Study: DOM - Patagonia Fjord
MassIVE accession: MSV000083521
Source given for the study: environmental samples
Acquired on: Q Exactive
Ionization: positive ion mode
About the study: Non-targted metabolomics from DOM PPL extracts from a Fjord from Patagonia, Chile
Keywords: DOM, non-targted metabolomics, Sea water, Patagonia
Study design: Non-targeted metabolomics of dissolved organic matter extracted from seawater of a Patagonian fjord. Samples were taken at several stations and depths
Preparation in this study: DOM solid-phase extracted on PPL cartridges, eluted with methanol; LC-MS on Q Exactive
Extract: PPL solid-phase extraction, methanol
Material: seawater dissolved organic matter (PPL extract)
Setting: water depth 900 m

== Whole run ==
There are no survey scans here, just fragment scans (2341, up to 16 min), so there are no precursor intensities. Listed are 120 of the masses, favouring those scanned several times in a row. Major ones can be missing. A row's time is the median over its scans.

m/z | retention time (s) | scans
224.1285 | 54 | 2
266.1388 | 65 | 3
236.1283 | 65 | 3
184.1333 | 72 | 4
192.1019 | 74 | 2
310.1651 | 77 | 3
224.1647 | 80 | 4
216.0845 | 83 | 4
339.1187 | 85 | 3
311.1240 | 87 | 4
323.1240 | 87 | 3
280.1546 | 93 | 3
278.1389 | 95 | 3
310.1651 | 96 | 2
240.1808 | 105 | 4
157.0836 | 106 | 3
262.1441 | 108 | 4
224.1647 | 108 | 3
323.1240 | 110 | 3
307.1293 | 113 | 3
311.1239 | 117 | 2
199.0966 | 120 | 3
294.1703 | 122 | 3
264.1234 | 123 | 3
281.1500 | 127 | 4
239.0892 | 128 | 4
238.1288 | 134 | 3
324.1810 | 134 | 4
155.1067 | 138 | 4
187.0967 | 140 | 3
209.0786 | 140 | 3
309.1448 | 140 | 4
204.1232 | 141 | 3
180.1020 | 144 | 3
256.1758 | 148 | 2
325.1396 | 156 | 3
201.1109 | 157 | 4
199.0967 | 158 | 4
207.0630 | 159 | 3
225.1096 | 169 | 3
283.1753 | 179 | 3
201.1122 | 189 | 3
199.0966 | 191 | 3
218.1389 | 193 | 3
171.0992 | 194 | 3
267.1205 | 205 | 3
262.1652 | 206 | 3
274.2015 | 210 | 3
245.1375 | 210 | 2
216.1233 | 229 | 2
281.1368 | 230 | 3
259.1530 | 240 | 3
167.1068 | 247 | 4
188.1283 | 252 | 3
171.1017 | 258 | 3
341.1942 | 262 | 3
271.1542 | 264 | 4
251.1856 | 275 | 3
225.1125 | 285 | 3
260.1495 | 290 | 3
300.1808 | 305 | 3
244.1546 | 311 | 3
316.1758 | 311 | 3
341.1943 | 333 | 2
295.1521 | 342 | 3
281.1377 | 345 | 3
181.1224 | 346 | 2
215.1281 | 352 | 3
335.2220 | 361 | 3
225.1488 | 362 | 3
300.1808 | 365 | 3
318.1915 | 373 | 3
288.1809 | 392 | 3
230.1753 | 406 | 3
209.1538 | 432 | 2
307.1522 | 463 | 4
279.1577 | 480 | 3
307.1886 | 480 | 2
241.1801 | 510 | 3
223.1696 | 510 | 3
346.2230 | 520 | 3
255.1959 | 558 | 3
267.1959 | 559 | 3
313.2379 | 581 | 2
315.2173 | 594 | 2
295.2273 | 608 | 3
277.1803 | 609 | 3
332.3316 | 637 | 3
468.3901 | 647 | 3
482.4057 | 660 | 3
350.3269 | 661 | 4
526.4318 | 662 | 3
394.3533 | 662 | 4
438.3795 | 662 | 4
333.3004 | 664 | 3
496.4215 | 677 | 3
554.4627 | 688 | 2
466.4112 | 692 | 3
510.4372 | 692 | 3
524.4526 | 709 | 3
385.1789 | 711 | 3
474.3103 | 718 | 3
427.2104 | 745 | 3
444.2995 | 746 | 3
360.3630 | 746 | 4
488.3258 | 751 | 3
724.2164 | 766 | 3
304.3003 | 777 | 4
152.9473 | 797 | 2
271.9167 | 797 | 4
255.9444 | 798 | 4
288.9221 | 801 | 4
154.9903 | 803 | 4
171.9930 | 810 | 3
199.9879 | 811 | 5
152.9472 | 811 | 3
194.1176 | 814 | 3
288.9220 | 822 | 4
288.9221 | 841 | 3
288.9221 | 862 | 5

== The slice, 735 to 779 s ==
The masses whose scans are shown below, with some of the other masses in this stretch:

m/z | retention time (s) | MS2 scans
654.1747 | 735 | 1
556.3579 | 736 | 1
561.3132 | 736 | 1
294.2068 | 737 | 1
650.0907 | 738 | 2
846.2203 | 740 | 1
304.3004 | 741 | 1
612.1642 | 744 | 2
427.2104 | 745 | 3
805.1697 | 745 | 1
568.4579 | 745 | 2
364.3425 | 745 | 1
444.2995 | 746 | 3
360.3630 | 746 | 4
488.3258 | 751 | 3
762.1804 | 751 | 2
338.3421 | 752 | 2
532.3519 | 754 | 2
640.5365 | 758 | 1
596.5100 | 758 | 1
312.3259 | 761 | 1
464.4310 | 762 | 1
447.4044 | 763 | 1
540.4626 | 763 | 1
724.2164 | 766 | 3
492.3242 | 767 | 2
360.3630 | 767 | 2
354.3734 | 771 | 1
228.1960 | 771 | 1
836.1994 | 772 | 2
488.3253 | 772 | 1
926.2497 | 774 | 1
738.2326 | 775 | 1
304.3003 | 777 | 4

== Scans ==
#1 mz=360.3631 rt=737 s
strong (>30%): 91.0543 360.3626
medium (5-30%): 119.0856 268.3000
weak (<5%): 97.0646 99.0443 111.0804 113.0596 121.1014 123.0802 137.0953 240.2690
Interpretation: [M]+ of C25H46N: Cetalkonium, CCCCCCCCCCCCCCCC[N+](C)(C)Cc1ccccc1, or an isomer much like it. Class: Benzene and substituted derivatives.
Assigned peaks: m/z 360.3626 C25H46N+ precursor; m/z 268.3000 C18H38N+ (loss of C7H8); m/z 119.0856 C9H11+; m/z 91.0543 C7H7+

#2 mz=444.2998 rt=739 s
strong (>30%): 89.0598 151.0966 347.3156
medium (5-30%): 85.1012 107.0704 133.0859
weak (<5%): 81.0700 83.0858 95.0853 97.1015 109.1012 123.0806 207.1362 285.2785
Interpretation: [M+NH4]+ of C20H42O7S; probably 2-[2-(2-tetradecoxyethoxy)ethoxy]ethyl hydrogen sulfate, CCCCCCCCCCCCCCOCCOCCOCCOS(=O)(=O)O or a near isomer. Class: Organic sulfuric acids and derivatives.
Assigned peaks: m/z 347.3156 C20H43O4+ (loss of H3NO3S); m/z 285.2785 C18H37O2+; m/z 151.0966 C6H15O4+; m/z 107.0704 C4H11O3+; m/z 89.0598 C4H9O2+; m/z 85.1012 C6H13+

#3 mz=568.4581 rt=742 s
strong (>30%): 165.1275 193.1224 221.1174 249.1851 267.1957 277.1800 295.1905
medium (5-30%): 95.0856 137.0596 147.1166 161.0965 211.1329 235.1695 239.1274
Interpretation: Likely formula C33H58O6 ([M+NH4]+, ion C33H62NO6+).
Assigned peaks: m/z 295.1905 C17H27O4+; m/z 277.1800 C17H25O3+; m/z 267.1957 C16H27O3+; m/z 249.1851 C16H25O2+; m/z 239.1274 C13H19O4+; m/z 235.1695 C15H23O2+; m/z 221.1174 C13H17O3+; m/z 211.1329 C12H19O3+; m/z 193.1224 C12H17O2+; m/z 165.1275 C11H17O+; m/z 161.0965 C11H13O+; m/z 147.1166 C11H15+; m/z 137.0596 C8H9O2+; m/z 95.0856 C7H11+

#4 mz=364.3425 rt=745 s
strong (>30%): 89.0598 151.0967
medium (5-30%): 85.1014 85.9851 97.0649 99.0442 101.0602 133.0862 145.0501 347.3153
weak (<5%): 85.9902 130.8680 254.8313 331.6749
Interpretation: [M+NH4]+ of C20H42O4; a weak lead is 2-[2-(2-tetradecoxyethoxy)ethoxy]ethanol, CCCCCCCCCCCCCCOCCOCCOCCO or something close to it. Class: Organooxygen compounds.
Assigned peaks: m/z 347.3153 C20H43O4+ (loss of NH3); m/z 151.0967 C6H15O4+; m/z 101.0602 C5H9O2+; m/z 99.0442 C5H7O2+; m/z 97.0649 C6H9O+; m/z 85.1014 C6H13+

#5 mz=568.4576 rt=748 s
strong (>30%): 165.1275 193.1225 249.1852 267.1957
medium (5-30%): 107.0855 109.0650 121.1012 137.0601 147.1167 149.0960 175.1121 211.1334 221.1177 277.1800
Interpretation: Likely formula C33H58O6 ([M+NH4]+, ion C33H62NO6+).
Assigned peaks: m/z 277.1800 C17H25O3+; m/z 267.1957 C16H27O3+; m/z 249.1852 C16H25O2+; m/z 221.1177 C13H17O3+; m/z 211.1334 C12H19O3+; m/z 193.1225 C12H17O2+; m/z 175.1121 C12H15O+; m/z 165.1275 C11H17O+; m/z 149.0960 C10H13O+; m/z 147.1167 C11H15+; m/z 137.0601 C8H9O2+; m/z 109.0650 C7H9O+; m/z 107.0855 C8H11+

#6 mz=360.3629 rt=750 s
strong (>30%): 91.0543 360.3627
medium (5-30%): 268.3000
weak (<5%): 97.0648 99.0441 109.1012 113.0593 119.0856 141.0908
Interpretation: [M]+ of C25H46N: Cetalkonium, CCCCCCCCCCCCCCCC[N+](C)(C)Cc1ccccc1, or an isomer much like it.
Assigned peaks: m/z 360.3627 C25H46N+ precursor; m/z 268.3000 C18H38N+ (loss of C7H8); m/z 119.0856 C9H11+; m/z 91.0543 C7H7+

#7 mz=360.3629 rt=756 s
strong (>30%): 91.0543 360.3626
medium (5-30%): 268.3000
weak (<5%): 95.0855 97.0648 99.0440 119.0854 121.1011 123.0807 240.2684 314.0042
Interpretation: Composition C25H46N+; not identified further.
Assigned peaks: m/z 360.3626 C25H46N+ precursor; m/z 268.3000 C18H38N+ (loss of C7H8); m/z 119.0854 C9H11+; m/z 91.0543 C7H7+

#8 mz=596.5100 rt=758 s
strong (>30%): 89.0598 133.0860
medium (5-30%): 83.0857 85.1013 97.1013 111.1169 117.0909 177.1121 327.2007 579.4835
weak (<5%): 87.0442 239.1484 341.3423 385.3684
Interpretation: Likely formula C32H66O8 ([M+NH4]+, ion C32H70NO8+). Class: Organooxygen compounds.
Assigned peaks: m/z 579.4835 C32H67O8+ (loss of NH3); m/z 327.2007 C14H31O8+; m/z 117.0909 C6H13O2+; m/z 111.1169 C8H15+; m/z 97.1013 C7H13+; m/z 87.0442 C4H7O2+; m/z 85.1013 C6H13+; m/z 83.0857 C6H11+
Structure candidates for C32H66O8 [M+NH4]+, most likely first: CCCCCCCCCCCCCCCCCCOCCOCCOCCOCCOCCOCCOCCO: 51%; something else: 49%

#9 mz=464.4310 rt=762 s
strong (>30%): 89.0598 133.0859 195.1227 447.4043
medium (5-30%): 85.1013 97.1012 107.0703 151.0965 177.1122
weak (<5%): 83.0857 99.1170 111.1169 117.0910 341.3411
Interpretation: [M+NH4]+ of C26H54O5; a weak lead is 2-[2-[2-(2-octadecoxyethoxy)ethoxy]ethoxy]ethanol, CCCCCCCCCCCCCCCCCCOCCOCCOCCOCCO or something close to it. Class: Organooxygen compounds.
Assigned peaks: m/z 447.4043 C26H55O5+ (loss of NH3); m/z 195.1227 C8H19O5+; m/z 151.0965 C6H15O4+; m/z 107.0703 C4H11O3+; m/z 97.1012 C7H13+; m/z 85.1013 C6H13+

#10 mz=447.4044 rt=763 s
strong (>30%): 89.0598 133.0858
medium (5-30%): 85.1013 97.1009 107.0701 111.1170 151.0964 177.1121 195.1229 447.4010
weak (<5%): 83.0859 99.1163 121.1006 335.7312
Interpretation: Appears at about the same time as scan 9, and the two masses fit one molecule, C26H54O5, as [M+NH4]+ there and [M+H]+ here. So this ion is probably C26H55O5+.
Assigned peaks: m/z 447.4010 C26H55O5+ precursor; m/z 195.1229 C8H19O5+; m/z 151.0964 C6H15O4+; m/z 111.1170 C8H15+; m/z 107.0701 C4H11O3+; m/z 97.1009 C7H13+; m/z 85.1013 C6H13+
Structure candidates for C26H54O5 [M+H]+, most likely first: 2-[2-[2-(2-octadecoxyethoxy)ethoxy]ethoxy]ethanol, CCCCCCCCCCCCCCCCCCOCCOCCOCCOCCO: 49%; something else: 51%

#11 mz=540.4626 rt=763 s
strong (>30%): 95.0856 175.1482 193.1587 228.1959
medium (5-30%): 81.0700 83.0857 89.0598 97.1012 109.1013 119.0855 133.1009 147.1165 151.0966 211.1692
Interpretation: Best ion formula, uncertain: C32H62NO5+.
Assigned peaks: m/z 228.1959 C13H26NO2+; m/z 211.1692 C13H23O2+; m/z 193.1587 C13H21O+; m/z 175.1482 C13H19+; m/z 151.0966 C6H15O4+; m/z 147.1165 C11H15+; m/z 119.0855 C9H11+; m/z 109.1013 C8H13+; m/z 97.1012 C7H13+; m/z 95.0856 C7H11+; m/z 83.0857 C6H11+; m/z 81.0700 C6H9+

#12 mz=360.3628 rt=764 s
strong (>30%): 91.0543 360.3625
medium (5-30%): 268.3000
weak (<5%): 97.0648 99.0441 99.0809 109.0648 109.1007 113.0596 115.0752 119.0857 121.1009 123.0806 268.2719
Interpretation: [M]+ of C25H46N: Cetalkonium, CCCCCCCCCCCCCCCC[N+](C)(C)Cc1ccccc1, or an isomer much like it. Class: Benzene and substituted derivatives.
Assigned peaks: m/z 360.3625 C25H46N+ precursor; m/z 268.3000 C18H38N+ (loss of C7H8); m/z 119.0857 C9H11+; m/z 91.0543 C7H7+

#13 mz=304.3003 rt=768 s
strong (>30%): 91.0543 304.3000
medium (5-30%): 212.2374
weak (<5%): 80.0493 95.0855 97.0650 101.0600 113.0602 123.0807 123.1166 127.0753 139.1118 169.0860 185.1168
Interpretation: [M]+ of C21H38N: Benzododecinium, CCCCCCCCCCCC[N+](C)(C)Cc1ccccc1, or an isomer much like it. Class: Benzene and substituted derivatives.
Assigned peaks: m/z 304.3000 C21H38N+ precursor; m/z 212.2374 C14H30N+ (loss of C7H8); m/z 91.0543 C7H7+
Structure candidates for C21H38N [M]+, most likely first: Benzododecinium, CCCCCCCCCCCC[N+](C)(C)Cc1ccccc1: 48%; something else: 52%

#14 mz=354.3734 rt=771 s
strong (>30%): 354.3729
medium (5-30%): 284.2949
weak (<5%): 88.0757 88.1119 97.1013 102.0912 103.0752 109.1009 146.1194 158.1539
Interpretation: Likely formula C23H47NO ([M+H]+, ion C23H48NO+). Class: Fatty Acyls.
Assigned peaks: m/z 354.3729 C23H48NO+ precursor; m/z 284.2949 C18H38NO+ (loss of C5H10); m/z 158.1539 C9H20NO+; m/z 109.1009 C8H13+; m/z 102.0912 C5H12NO+; m/z 97.1013 C7H13+; m/z 88.1119 C5H14N+; m/z 88.0757 C4H10NO+

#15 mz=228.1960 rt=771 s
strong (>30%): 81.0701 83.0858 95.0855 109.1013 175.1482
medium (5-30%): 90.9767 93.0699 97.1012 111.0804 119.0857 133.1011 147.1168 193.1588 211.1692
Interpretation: Composition C13H26NO2+; not identified further. Class: Fatty Acyls.
Assigned peaks: m/z 211.1692 C13H23O2+ (loss of NH3); m/z 193.1588 C13H21O+ (loss of H2O + NH3); m/z 175.1482 C13H19+ (loss of 2 H2O + NH3); m/z 147.1168 C11H15+; m/z 119.0857 C9H11+; m/z 111.0804 C7H11O+; m/z 109.1013 C8H13+; m/z 97.1012 C7H13+; m/z 95.0855 C7H11+; m/z 93.0699 C7H9+; m/z 83.0858 C6H11+; m/z 81.0701 C6H9+

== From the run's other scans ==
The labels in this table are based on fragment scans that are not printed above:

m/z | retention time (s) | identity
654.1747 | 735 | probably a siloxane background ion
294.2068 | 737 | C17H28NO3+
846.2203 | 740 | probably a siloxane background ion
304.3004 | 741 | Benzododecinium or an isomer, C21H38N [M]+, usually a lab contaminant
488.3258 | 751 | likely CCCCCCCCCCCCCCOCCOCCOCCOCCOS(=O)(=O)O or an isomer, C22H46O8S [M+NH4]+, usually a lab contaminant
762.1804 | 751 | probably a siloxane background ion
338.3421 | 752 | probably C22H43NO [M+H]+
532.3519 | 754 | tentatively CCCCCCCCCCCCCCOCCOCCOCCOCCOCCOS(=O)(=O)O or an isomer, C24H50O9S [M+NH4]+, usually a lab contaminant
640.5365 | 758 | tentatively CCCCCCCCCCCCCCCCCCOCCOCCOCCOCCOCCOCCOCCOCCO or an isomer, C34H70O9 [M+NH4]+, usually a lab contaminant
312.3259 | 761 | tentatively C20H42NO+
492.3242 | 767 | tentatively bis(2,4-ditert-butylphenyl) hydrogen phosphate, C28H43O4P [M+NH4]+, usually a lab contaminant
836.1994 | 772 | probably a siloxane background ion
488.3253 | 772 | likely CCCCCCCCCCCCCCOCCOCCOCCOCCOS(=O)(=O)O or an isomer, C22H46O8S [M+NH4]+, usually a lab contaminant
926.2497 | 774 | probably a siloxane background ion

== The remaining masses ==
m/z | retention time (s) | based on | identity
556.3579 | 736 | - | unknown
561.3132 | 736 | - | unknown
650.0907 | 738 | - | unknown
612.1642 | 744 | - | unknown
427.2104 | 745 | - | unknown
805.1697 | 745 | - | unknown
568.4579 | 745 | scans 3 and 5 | probably C33H58O6 [M+NH4]+
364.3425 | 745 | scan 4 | tentatively 2-[2-(2-tetradecoxyethoxy)ethoxy]ethanol or an isomer, C20H42O4 [M+NH4]+, usually a lab contaminant
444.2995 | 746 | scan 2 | likely 2-[2-(2-tetradecoxyethoxy)ethoxy]ethyl hydrogen sulfate or an isomer, C20H42O7S [M+NH4]+, usually a lab contaminant
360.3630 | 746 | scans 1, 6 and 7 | Cetalkonium or an isomer, C25H46N [M]+, usually a lab contaminant
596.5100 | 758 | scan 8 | probably C32H66O8 [M+NH4]+, in a PEG-type series, so probably a contaminant
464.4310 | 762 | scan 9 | tentatively 2-[2-[2-(2-octadecoxyethoxy)ethoxy]ethoxy]ethanol or an isomer, C26H54O5 [M+NH4]+, usually a lab contaminant
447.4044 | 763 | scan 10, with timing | probably [M+H]+ of the molecule that gives 464.4310 (C26H54O5), usually a lab contaminant
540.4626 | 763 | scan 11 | tentatively C32H62NO5+
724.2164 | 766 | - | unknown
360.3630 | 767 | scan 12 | Cetalkonium or an isomer, C25H46N [M]+, usually a lab contaminant
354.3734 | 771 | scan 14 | probably C23H47NO [M+H]+
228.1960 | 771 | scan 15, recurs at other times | C13H26NO2+ (perhaps background, or a peak's tail)
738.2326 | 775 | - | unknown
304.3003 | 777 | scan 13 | Benzododecinium or an isomer, C21H38N [M]+, usually a lab contaminant

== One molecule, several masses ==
- At 762 s, 2 masses probably come from one molecule, tentatively 2-[2-[2-(2-octadecoxyethoxy)ethoxy]ethoxy]ethanol or an isomer (C26H54O5), usually a lab contaminant: 464.4310 [M+NH4]+ and 447.4044 [M+H]+.